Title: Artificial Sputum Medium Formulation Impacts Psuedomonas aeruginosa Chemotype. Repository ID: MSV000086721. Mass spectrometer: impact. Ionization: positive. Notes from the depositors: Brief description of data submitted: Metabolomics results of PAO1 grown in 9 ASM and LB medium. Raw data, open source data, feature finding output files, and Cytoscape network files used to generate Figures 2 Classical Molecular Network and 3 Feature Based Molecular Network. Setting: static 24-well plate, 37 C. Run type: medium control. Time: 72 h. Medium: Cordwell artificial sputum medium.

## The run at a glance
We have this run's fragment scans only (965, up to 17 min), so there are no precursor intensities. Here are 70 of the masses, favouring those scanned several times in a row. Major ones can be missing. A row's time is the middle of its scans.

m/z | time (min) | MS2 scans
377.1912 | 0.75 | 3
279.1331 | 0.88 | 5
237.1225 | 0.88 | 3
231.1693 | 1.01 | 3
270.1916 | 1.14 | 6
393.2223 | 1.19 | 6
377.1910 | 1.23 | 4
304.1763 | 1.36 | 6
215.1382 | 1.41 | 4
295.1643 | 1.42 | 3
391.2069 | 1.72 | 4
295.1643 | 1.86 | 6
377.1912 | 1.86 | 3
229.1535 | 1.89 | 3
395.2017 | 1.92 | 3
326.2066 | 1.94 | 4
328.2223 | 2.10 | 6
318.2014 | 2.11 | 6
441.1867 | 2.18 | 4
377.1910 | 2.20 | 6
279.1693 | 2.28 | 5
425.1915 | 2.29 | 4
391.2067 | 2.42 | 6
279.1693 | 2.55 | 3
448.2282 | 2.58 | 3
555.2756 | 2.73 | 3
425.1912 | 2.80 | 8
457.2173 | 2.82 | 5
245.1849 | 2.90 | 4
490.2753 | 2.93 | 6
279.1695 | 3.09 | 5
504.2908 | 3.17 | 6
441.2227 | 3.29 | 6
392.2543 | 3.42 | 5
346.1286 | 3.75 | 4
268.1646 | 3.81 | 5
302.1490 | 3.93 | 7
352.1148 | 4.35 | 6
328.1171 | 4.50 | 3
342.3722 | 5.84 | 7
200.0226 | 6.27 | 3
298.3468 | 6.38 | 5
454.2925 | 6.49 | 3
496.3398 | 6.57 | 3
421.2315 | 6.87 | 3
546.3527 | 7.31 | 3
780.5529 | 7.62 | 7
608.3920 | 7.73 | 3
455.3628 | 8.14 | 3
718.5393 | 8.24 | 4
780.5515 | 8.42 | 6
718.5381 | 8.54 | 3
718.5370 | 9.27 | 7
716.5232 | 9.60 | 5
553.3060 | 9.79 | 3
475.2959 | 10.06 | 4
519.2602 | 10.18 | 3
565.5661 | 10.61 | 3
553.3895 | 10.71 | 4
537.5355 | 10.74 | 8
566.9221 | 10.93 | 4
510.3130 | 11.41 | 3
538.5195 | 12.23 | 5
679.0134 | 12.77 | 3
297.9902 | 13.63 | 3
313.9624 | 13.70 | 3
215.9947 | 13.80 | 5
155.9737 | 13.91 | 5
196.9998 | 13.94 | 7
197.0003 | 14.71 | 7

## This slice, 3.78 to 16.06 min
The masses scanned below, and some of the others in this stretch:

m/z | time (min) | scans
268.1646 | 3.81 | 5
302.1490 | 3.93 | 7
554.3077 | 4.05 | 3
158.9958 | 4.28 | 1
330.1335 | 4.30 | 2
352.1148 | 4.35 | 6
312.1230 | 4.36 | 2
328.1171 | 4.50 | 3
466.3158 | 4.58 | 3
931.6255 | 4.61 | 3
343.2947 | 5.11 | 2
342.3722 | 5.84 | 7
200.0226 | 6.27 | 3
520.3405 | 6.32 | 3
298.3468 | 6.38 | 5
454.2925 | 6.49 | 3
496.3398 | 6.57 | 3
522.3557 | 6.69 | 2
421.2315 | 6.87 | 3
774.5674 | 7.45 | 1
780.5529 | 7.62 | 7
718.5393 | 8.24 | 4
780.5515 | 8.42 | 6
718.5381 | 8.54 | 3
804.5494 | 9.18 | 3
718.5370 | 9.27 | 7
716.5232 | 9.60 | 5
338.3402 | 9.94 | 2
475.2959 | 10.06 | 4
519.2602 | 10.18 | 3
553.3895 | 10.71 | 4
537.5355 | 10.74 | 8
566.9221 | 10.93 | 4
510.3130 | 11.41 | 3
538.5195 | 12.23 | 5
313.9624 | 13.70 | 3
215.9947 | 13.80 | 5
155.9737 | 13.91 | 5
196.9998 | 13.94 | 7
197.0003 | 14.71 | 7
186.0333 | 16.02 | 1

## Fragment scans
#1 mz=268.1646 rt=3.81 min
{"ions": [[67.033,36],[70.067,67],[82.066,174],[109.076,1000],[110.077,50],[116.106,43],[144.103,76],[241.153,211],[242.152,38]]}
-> C13H22N3O3+; most likely C13H21N3O3 as [M+H]+. No structure assigned. Estimated probability 0.96. Class: Carboxylic acids and derivatives.
Peaks: 82.066: C5H8N+; 109.076: C6H9N2+; 241.153: C12H21N2O3+
Structure candidates for C13H21N3O3 [M+H]+, most likely first: CC(C)CC(NC(=O)C1CCCN1CC#N)C(=O)O (in silico): 0.13; other: 0.87

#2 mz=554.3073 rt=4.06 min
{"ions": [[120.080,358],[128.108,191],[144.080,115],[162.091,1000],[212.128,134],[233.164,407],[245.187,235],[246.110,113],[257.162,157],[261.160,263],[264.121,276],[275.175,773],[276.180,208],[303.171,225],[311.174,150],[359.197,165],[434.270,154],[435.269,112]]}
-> C27H44N3O9+; most likely C27H43N3O9 as [M+H]+. No structure assigned. Estimated probability 0.94.
Peaks: 120.080: C8H10N+; 144.080: C10H10N+; 162.091: C10H12NO+; 212.128: C11H18NO3+; 233.164: C14H21N2O+; 245.187: C12H25N2O3+; 261.160: C15H21N2O2+; 264.121: C14H18NO4+; 275.175: C16H23N2O2+; 303.171: C17H23N2O3+; 359.197: C20H27N2O4+; 435.269: C20H39N2O8+

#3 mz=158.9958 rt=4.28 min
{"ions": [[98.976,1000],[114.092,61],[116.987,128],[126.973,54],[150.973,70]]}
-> Likely inorganic or metal-containing ion. Estimated probability 0.65.

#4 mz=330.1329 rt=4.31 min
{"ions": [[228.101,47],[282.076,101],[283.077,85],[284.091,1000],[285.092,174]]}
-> C18H20NO5+; most likely C18H19NO5 as [M+H]+. No structure assigned. Estimated probability 0.95.
Peaks: 228.101: C14H14NO2+; 282.076: C16H12NO4+; 284.091: C16H14NO4+

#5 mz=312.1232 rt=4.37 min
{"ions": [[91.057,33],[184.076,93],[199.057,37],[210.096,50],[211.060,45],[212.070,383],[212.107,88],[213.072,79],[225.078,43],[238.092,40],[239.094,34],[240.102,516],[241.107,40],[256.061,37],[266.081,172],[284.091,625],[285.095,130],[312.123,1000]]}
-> Composition C18H18NO4+; not identified further. Estimated probability 1.00.
Peaks: 184.076: C12H10NO+; 212.070: C13H10NO2+; 212.107: C14H14NO+; 240.102: C15H14NO2+; 266.081: C16H12NO3+; 284.091: C16H14NO4+; 312.123: C18H18NO4+ (precursor)

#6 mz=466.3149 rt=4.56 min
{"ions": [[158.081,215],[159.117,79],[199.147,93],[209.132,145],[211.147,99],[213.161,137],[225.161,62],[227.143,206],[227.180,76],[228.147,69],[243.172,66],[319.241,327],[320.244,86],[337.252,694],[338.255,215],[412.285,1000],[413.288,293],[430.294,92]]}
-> Level 3: C26H43NO6 | [M+H]+ | glycocholic acid or isomer | CC(CCC(=O)NCC(=O)O)C1CCC2C3C(O)CC4CC(O)CCC4(C)C3CC(O)C12C Ambiguous: glycohyocholic acid (CC(CCC(=O)NCC(=O)O)C1CCC2C3C(O)C(O)C4CC(O)CCC4(C)C3CCC12C) fits too. Belongs to Lipids and lipid-like molecules > Steroids and steroid derivatives.
Peaks: 158.081: C7H12NO3+; 159.117: C12H15+; 199.147: C15H19+; 209.132: C16H17+; 211.147: C16H19+; 227.143: C16H19O+; 227.180: C17H23+; 319.241: C24H31+; 337.252: C24H33O+; 412.285: C26H38NO3+; 430.294: C26H40NO4+

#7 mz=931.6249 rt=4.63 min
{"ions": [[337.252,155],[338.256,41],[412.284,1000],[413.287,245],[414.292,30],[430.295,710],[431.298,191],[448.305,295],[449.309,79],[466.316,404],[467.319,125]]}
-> Comes out with scan 6, and the two masses fit one molecule, C26H43NO6, as [M+H]+ there and [2M+H]+ here. That would make the ion C52H87N2O12+.
Peaks: 337.252: C24H33O+; 412.284: C26H38NO3+; 430.295: C26H40NO4+; 448.305: C26H42NO5+; 466.316: C26H44NO6+

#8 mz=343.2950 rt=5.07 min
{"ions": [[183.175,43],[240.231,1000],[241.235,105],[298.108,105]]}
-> Composition C19H39N2O3+; not identified further. Estimated probability 1.00. Class: Carboxylic acids and derivatives.
Peaks: 240.231: C15H30NO+

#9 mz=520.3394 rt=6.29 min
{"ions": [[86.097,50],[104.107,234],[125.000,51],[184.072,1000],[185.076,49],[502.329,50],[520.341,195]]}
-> Level 3: LPC 18:2 | C26H50NO7P | [M+H]+.
Peaks: 86.097: C5H12N+; 104.107: C5H14NO+; 125.000: C2H6O4P+; 184.072: C5H15NO4P+; 502.329: C26H49NO6P+; 520.341: C26H51NO7P+ (precursor)

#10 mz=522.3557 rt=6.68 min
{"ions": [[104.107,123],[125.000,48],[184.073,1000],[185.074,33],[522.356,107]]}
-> lysophosphatidylcholine; LPC 18:1; C26H52NO7P; [M+H]+.
Peaks: 104.107: C5H14NO+; 125.000: C2H6O4P+; 184.073: C5H15NO4P+; 522.356: C26H53NO7P+ (precursor)

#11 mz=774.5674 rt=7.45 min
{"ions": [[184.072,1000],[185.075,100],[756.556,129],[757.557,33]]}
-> C42H81NO9P+; most likely C42H80NO9P as [M+H]+. No structure assigned. Estimated probability 0.97. Class: Glycerophospholipids.
Peaks: 184.072: C5H15NO4P+; 756.556: C42H79NO8P+

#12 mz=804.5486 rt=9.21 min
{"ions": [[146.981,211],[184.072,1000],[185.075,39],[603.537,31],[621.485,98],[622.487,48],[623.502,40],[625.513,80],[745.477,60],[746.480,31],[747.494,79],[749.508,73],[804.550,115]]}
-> Lipid PC 38:7 (C46H78NO8P, [M+H]+); chains and positions are not fixed. Estimated probability 0.92.
Peaks: 184.072: C5H15NO4P+; 745.477: C43H70O8P+; 747.494: C43H72O8P+; 749.508: C43H74O8P+; 804.550: C46H79NO8P+ (precursor)

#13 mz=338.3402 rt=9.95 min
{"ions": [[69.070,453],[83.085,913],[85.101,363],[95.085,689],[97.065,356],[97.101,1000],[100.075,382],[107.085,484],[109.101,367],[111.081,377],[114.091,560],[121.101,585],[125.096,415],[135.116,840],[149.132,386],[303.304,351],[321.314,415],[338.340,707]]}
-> Composition C22H44NO+; not identified further. Estimated probability 1.00. Class: Fatty Acyls.
Peaks: 69.070: C5H9+; 83.085: C6H11+; 85.101: C6H13+; 95.085: C7H11+; 97.065: C6H9O+; 97.101: C7H13+; 100.075: C5H10NO+; 107.085: C8H11+; 109.101: C8H13+; 111.081: C7H11O+; 114.091: C6H12NO+; 121.101: C9H13+; 125.096: C8H13O+; 135.116: C10H15+; 149.132: C11H17+; 303.304: C22H39+; 321.314: C22H41O+; 338.340: C22H44NO+ (precursor)

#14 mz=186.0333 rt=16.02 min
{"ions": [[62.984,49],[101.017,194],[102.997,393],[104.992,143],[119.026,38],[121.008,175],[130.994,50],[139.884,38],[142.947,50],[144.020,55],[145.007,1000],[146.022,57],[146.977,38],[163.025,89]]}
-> Formula candidates: C6H8N3O2S+, score 0.13. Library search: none.

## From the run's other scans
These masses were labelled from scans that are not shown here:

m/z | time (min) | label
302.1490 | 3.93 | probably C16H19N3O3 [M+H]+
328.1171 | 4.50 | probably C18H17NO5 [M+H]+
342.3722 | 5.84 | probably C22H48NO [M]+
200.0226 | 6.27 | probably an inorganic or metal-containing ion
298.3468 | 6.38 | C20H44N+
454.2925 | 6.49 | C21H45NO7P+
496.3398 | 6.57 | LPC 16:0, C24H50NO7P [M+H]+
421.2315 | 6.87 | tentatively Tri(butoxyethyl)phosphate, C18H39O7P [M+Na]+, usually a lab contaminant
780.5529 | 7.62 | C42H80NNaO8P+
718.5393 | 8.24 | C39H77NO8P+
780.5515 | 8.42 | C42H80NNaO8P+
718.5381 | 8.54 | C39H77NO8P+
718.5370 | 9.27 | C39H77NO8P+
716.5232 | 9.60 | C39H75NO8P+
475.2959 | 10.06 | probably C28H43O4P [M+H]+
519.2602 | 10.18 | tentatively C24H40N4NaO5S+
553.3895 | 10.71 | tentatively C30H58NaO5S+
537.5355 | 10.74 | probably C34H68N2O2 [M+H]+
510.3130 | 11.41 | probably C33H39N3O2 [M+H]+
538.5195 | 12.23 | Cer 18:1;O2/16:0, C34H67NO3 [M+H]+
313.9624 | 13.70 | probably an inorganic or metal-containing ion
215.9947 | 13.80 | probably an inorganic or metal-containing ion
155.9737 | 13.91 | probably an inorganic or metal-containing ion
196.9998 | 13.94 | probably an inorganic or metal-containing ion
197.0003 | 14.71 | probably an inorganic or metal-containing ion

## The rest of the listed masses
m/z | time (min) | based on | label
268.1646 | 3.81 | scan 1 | probably C13H21N3O3 [M+H]+
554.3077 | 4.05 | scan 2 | probably C27H43N3O9 [M+H]+
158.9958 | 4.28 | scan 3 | probably an inorganic or metal-containing ion
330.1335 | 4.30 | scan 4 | probably C18H19NO5 [M+H]+
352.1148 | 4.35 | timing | probably [M+Na]+ of the molecule that gives 330.1335 (C18H19NO5)
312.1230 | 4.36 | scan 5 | C18H18NO4+
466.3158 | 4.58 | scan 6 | tentatively glycocholic acid or an isomer, C26H43NO6 [M+H]+
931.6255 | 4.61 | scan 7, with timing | probably [2M+H]+ of the molecule that gives 466.3158 (tentatively glycocholic acid or an isomer)
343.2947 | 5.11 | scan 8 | C19H39N2O3+
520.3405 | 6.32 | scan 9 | LPC 18:2, C26H50NO7P [M+H]+
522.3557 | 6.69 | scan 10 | LPC 18:1, C26H52NO7P [M+H]+
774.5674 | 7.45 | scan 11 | probably C42H80NO9P [M+H]+
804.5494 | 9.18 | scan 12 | PC 38:7, C46H78NO8P [M+H]+
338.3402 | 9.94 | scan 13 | C22H44NO+
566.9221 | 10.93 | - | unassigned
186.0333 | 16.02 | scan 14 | unassigned

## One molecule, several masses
- At 4.30 min, 2 masses probably come from one molecule, C18H19NO5: 330.1335 [M+H]+ and 352.1148 [M+Na]+.
- At 4.58 min, 2 masses probably come from one molecule, tentatively glycocholic acid or an isomer (C26H43NO6): 466.3158 [M+H]+ and 931.6255 [2M+H]+.